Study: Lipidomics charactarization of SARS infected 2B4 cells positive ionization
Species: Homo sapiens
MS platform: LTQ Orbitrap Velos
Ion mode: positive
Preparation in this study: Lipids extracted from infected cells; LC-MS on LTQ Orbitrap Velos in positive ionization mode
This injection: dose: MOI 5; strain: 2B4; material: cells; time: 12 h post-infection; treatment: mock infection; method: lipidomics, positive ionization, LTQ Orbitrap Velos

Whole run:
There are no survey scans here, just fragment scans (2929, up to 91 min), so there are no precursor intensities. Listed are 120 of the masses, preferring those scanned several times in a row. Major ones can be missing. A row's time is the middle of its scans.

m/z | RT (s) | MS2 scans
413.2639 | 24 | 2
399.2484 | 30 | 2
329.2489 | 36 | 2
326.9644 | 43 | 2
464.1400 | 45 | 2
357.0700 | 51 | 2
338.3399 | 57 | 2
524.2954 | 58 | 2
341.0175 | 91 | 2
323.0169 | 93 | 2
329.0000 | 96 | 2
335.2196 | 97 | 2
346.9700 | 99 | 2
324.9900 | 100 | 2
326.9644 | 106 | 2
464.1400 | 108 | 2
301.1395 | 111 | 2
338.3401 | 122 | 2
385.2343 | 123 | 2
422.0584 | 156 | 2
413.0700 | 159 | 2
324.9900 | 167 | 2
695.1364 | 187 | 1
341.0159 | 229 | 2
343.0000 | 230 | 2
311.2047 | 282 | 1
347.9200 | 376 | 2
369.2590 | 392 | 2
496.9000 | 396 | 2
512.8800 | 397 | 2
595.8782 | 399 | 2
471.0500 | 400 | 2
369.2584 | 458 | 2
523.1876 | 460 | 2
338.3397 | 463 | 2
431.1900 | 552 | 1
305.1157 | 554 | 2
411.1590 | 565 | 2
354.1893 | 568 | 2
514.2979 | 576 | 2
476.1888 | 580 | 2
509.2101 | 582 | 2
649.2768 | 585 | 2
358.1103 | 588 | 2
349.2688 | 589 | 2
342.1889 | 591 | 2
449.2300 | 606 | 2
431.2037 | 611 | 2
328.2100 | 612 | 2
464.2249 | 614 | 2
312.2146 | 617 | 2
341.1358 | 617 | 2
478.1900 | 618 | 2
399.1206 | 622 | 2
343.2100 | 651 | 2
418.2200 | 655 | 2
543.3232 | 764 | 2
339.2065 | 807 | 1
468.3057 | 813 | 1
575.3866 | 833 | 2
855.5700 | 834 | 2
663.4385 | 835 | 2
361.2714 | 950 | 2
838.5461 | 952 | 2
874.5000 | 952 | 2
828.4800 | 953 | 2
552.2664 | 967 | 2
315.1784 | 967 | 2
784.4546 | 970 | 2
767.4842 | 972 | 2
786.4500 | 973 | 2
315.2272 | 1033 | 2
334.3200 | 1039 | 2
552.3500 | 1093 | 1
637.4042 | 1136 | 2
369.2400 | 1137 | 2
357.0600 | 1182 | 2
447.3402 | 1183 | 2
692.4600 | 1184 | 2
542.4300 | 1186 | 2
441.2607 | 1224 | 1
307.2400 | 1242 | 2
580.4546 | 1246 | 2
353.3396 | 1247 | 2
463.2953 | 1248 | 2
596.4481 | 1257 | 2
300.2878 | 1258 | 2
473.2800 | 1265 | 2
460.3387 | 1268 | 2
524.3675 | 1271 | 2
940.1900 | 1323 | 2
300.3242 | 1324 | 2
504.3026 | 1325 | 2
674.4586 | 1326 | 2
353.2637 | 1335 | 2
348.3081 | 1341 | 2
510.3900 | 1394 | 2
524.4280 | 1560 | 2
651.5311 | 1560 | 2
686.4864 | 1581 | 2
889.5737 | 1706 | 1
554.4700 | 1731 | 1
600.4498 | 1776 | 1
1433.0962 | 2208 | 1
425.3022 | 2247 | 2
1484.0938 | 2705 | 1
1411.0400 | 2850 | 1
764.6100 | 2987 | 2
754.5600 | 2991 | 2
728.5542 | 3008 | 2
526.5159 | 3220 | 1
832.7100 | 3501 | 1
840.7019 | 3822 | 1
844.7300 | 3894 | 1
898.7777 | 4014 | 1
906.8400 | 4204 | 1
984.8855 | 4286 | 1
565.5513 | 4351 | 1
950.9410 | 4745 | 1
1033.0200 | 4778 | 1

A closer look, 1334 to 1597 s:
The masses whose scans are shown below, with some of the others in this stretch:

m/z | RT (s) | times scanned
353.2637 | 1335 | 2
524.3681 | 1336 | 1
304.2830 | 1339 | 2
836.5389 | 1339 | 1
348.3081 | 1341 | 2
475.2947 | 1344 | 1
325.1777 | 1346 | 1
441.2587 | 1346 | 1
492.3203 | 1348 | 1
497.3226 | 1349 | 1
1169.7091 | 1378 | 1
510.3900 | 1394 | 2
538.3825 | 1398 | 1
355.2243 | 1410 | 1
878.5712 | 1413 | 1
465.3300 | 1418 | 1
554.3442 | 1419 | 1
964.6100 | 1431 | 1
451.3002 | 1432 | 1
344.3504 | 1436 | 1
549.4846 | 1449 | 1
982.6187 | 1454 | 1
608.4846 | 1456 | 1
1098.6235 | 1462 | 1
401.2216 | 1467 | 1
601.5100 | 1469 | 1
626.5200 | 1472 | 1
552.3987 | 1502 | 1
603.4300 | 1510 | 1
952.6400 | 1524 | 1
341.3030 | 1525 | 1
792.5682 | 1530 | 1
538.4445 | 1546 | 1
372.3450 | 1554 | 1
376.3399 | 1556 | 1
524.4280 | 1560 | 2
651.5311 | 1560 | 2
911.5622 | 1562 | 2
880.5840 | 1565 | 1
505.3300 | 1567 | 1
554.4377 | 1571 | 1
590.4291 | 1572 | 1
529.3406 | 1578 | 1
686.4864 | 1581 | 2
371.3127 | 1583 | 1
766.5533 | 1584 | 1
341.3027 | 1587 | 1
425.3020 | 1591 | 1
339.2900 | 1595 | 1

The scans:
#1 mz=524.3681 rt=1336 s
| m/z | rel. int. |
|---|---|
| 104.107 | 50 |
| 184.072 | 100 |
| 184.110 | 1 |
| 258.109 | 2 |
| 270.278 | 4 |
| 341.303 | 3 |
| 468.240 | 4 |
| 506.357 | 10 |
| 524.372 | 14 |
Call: Fragments are those of a lysophosphatidylcholine. Mass fits LPC 18:0, C26H54NO7P, as [M+H]+.
Peak assignments:
  524.372 C26H55NO7P+ precursor
  506.357 C26H53NO6P+ loss of H2O
  184.072 C5H15NO4P+
  104.107 C5H14NO+

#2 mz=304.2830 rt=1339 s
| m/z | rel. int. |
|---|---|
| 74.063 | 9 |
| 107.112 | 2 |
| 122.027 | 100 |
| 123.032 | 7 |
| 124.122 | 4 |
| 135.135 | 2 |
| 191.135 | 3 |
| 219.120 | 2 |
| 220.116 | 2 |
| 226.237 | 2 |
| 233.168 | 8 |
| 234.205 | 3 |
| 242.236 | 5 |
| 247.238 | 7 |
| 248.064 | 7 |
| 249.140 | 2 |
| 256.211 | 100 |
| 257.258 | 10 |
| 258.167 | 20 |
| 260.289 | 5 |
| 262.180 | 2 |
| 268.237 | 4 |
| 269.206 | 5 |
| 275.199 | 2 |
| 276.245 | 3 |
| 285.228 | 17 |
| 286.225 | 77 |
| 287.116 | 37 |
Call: The ion is C17H38NO3+. This scan alone may not settle the call. Much of the strong signal is not assigned to this ion.

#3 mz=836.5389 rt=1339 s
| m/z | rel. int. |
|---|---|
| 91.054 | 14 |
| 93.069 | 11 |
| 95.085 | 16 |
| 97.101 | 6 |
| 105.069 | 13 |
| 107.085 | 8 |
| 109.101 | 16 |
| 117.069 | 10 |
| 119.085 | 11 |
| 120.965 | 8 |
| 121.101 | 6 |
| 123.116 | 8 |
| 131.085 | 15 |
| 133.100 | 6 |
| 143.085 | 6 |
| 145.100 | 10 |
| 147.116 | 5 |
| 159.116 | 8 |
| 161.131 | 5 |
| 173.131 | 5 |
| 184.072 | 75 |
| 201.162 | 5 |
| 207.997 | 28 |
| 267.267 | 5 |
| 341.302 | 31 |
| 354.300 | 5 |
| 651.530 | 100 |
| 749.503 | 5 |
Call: Level 3: PS 40:6 | C46H78NO10P | [M+H]+. Only the total of carbons and double bonds is known.
Peak assignments:
  354.300 C21H40NO3+
  341.302 C21H41O3+
  267.267 C18H35O+
  201.162 C15H21+
  173.131 C13H17+
  161.131 C12H17+
  159.116 C12H15+
  147.116 C11H15+
  145.100 C11H13+
  143.085 C11H11+
  133.100 C10H13+
  131.085 C10H11+
  123.116 C9H15+
  121.101 C9H13+
  119.085 C9H11+
  117.069 C9H9+
  109.101 C8H13+
  107.085 C8H11+
  105.069 C8H9+
  97.101 C7H13+
  95.085 C7H11+
  93.069 C7H9+
  91.054 C7H7+

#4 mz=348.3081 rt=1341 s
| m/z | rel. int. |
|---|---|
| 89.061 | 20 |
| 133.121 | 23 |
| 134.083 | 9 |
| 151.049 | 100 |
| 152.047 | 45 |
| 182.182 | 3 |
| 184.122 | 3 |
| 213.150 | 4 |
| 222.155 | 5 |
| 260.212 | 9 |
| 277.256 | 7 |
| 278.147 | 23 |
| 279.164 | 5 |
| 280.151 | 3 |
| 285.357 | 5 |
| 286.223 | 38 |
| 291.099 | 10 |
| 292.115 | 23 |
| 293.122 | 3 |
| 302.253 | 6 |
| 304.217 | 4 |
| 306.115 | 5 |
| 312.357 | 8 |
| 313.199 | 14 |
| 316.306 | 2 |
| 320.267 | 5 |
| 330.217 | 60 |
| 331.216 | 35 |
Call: By mass alone: 133.121 C7H17O2+, 89.061 C4H9O2+. No formula scored well. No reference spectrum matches.

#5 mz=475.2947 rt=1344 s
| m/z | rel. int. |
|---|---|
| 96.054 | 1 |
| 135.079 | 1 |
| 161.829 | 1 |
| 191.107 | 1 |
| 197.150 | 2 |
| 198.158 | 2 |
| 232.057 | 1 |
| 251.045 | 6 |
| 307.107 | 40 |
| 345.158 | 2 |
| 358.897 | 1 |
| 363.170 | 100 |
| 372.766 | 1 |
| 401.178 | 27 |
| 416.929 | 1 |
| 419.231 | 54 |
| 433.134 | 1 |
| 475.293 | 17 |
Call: C28H44O4P+; most likely C28H43O4P as [M+H]+. No structure assigned. Likely class: Organic phosphoric acids and derivatives.
Chance of each structure for C28H43O4P [M+H]+:
  35% bis(2,4-ditert-butylphenyl) hydrogen phosphate, CC(C)(C)c1ccc(OP(=O)(O)Oc2ccc(C(C)(C)C)cc2C(C)(C)C)c(C(C)(C)C)c1
  65% none of these
Peak assignments:
  475.293 C28H44O4P+ precursor
  419.231 C24H36O4P+ loss of C4H8
  363.170 C20H28O4P+
  307.107 C16H20O4P+

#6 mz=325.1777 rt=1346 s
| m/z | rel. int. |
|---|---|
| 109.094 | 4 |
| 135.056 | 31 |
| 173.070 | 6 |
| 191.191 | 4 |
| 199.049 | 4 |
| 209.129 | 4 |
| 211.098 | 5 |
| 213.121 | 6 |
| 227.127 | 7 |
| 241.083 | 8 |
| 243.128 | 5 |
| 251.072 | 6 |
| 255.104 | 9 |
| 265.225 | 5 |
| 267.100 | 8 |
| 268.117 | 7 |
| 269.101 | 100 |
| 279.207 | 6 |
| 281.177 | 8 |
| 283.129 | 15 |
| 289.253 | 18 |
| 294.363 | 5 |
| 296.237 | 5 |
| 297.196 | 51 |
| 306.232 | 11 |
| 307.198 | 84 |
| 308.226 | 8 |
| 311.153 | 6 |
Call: Best ion formula, uncertain: C21H25O3+. This scan alone may not settle the call. Much of the strong signal is not assigned to this ion.

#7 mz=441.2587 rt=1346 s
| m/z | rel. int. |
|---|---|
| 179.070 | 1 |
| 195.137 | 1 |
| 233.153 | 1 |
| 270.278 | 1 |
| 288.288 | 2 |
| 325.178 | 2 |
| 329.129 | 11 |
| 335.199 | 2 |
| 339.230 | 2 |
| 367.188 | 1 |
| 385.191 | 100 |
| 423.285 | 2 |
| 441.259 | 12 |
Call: Candidate ion formulas, none certain: C22H37N2O7+ 0.11. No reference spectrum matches.

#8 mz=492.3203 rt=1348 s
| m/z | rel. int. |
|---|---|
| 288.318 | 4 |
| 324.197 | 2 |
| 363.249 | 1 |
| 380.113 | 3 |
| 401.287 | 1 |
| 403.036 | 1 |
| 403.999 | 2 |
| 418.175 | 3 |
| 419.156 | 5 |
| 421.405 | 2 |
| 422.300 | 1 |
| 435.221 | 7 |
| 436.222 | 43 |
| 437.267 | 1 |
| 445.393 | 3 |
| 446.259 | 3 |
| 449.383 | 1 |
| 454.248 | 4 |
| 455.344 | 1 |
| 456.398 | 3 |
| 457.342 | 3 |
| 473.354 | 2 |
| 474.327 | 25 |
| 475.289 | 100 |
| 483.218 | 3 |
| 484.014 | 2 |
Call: Best ion formula, uncertain: C28H47NO4P+. Another ion of the same compound would help confirm this.

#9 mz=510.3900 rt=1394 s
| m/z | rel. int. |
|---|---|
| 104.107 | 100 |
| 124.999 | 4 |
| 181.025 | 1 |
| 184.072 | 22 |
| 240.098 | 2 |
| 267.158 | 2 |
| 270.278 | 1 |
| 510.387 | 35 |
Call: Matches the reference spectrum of LPC O-18:0: C26H56NO6P, ion [M+H]+. Branching and the place of the chain on the backbone are not determined.
Peak assignments:
  510.387 C26H57NO6P+ precursor
  184.072 C5H15NO4P+
  181.025 C5H10O5P+
  124.999 C2H6O4P+
  104.107 C5H14NO+

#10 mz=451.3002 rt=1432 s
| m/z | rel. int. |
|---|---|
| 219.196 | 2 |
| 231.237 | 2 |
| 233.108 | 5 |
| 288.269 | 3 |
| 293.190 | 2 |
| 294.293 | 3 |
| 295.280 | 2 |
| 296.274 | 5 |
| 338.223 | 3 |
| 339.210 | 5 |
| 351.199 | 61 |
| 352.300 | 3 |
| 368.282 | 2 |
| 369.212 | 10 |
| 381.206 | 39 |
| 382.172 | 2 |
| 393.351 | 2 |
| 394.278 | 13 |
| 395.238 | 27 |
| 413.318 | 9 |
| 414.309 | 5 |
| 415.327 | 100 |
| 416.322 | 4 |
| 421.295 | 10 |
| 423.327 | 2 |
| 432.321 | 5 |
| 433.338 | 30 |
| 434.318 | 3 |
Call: Precursor loses HCl to 415.327, C4H8 to 395.238. No formula scored well. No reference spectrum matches.

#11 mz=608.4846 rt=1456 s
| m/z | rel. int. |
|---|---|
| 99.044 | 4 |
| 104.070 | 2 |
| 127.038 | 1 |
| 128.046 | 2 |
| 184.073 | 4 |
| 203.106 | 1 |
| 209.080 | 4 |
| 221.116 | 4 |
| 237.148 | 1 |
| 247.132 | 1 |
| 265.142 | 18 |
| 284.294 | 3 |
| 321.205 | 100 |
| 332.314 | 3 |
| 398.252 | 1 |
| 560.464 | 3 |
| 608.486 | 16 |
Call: Candidate ion formulas, none certain: C36H66NO6+ 0.42. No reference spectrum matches.

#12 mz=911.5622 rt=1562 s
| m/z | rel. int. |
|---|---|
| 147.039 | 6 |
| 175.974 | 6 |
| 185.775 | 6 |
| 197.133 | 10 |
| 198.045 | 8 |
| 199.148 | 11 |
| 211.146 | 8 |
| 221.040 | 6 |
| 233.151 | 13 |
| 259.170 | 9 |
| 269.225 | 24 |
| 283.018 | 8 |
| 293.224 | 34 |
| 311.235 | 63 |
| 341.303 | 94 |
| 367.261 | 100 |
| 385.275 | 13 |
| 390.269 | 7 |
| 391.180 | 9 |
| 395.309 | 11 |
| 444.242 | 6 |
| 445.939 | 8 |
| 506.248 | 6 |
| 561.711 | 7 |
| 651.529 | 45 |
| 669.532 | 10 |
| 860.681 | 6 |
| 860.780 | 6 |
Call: C49H84O13P+; most likely C49H83O13P as [M+H]+. No structure assigned.
Peak assignments:
  385.275 C25H37O3+
  341.303 C21H41O3+
  283.018 C8H12O9P+
  269.225 C20H29+
  259.170 C17H23O2+
  233.151 C15H21O2+
  199.148 C15H19+
  197.133 C15H17+

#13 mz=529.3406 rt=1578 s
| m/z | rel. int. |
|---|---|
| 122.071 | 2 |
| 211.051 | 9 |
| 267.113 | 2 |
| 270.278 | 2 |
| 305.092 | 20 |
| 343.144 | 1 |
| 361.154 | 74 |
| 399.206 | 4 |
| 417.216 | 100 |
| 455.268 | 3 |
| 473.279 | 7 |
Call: Best ion formula, uncertain: C32H50O4P+.
Peak assignments:
  473.279 C28H42O4P+ loss of C4H8
  417.216 C24H34O4P+
  399.206 C24H32O3P+
  361.154 C20H26O4P+
  305.092 C16H18O4P+
  211.051 C10H12O3P+

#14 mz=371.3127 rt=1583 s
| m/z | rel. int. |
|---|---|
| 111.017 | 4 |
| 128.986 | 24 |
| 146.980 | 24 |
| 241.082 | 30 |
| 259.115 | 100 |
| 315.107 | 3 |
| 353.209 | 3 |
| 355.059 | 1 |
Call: The ion is C22H43O4+. This scan alone may not settle the call. Much of the strong signal is not assigned to this ion.

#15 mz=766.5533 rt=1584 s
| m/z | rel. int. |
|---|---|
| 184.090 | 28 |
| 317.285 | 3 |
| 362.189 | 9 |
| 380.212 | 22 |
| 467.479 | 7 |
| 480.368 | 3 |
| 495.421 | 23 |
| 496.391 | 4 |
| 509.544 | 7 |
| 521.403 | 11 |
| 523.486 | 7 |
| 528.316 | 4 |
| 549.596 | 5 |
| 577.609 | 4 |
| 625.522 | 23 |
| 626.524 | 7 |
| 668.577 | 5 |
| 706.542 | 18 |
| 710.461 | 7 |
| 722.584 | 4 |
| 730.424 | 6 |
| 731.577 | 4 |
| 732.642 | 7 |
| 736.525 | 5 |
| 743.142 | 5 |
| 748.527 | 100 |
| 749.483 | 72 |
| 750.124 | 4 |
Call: Best ion formula, uncertain: C40H81NO10P+. This scan alone may not settle the call.
Peak assignments:
  668.577 C40H78NO6+ loss of H3PO4
  549.596 C38H77O+
  523.486 C37H63O+
  467.479 C31H63O2+

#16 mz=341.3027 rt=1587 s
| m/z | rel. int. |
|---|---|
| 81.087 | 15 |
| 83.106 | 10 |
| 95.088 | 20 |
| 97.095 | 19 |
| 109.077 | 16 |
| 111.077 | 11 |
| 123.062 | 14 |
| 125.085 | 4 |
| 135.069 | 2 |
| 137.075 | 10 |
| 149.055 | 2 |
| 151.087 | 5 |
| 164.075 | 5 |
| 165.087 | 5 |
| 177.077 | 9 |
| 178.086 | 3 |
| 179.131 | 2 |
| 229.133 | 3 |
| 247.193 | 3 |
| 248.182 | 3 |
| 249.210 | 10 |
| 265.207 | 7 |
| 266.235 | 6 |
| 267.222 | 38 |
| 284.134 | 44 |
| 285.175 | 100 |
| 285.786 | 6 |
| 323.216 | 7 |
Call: Best ion formula, uncertain: C21H41O3+. This scan alone may not settle the call. Much of the strong signal is not assigned to this ion.

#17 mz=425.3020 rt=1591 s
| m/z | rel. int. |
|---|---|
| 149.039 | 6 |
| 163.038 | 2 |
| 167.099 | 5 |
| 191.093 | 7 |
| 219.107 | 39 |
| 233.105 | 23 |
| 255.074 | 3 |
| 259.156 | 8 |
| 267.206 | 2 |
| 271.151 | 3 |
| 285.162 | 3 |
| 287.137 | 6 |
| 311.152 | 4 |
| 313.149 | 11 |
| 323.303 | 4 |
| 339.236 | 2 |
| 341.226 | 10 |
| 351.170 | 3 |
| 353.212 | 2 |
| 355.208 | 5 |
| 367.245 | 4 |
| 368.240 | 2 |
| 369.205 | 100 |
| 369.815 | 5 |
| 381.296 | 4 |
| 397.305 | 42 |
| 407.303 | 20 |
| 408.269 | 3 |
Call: Best ion formula, uncertain: C28H41O3+. This scan alone may not settle the call. Much of the strong signal is not assigned to this ion.

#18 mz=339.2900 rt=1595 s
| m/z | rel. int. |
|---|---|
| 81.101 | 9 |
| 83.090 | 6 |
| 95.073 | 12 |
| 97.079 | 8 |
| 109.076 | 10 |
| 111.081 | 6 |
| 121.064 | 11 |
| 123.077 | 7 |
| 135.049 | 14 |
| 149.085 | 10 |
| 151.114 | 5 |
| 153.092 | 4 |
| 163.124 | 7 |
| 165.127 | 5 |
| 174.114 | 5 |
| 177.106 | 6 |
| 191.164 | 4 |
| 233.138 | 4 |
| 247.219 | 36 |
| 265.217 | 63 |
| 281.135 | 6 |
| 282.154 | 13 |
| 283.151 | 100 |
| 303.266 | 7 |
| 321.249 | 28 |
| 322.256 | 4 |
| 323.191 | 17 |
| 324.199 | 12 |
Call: Best ion formula, uncertain: C21H39O3+. This scan alone may not settle the call. Much of the strong signal is not assigned to this ion.

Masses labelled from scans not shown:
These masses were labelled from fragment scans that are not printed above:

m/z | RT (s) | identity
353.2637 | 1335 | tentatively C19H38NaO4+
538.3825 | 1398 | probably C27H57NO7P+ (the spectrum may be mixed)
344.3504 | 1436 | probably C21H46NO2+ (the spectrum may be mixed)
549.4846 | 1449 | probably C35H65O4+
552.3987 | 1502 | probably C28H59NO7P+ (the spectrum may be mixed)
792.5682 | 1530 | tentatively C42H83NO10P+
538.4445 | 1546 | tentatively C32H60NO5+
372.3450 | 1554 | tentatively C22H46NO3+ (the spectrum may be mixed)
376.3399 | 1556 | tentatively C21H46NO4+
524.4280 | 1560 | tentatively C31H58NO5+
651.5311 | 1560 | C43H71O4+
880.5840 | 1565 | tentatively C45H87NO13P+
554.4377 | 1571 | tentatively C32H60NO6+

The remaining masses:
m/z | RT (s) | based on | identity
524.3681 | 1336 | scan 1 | LPC 18:0, C26H54NO7P [M+H]+
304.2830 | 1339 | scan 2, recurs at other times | probably C17H38NO3+ (the spectrum may be mixed) (perhaps background, or a peak's tail)
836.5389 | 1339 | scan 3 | PS 40:6, C46H78NO10P [M+H]+
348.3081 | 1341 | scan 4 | unlabelled
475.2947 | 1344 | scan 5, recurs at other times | probably C28H43O4P [M+H]+ (perhaps background, or a peak's tail)
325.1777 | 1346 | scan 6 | tentatively C21H25O3+ (the spectrum may be mixed)
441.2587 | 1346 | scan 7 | unlabelled
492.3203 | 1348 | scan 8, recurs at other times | tentatively C28H47NO4P+ (perhaps background, or a peak's tail)
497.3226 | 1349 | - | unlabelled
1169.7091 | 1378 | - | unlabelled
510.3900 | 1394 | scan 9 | putatively LPC O-18:0, C26H56NO6P [M+H]+
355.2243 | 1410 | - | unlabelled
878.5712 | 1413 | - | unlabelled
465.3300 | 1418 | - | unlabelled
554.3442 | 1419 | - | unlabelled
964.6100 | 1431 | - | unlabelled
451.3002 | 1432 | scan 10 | unlabelled
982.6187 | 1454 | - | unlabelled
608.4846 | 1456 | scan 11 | unlabelled
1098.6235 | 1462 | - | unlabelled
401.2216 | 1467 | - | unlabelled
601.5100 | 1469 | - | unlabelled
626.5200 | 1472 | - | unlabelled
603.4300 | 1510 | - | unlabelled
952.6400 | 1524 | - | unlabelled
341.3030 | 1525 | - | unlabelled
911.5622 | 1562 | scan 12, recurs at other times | probably C49H83O13P [M+H]+ (perhaps background, or a peak's tail)
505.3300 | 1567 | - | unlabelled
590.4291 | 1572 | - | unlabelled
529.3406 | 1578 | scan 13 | tentatively C32H50O4P+
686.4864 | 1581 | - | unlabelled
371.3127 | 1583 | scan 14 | probably C22H43O4+ (the spectrum may be mixed)
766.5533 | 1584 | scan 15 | tentatively C40H81NO10P+
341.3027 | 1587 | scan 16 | tentatively C21H41O3+ (the spectrum may be mixed)
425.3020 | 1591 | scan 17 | tentatively C28H41O3+ (the spectrum may be mixed)
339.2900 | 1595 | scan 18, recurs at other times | tentatively C21H39O3+ (the spectrum may be mixed) (perhaps background, or a peak's tail)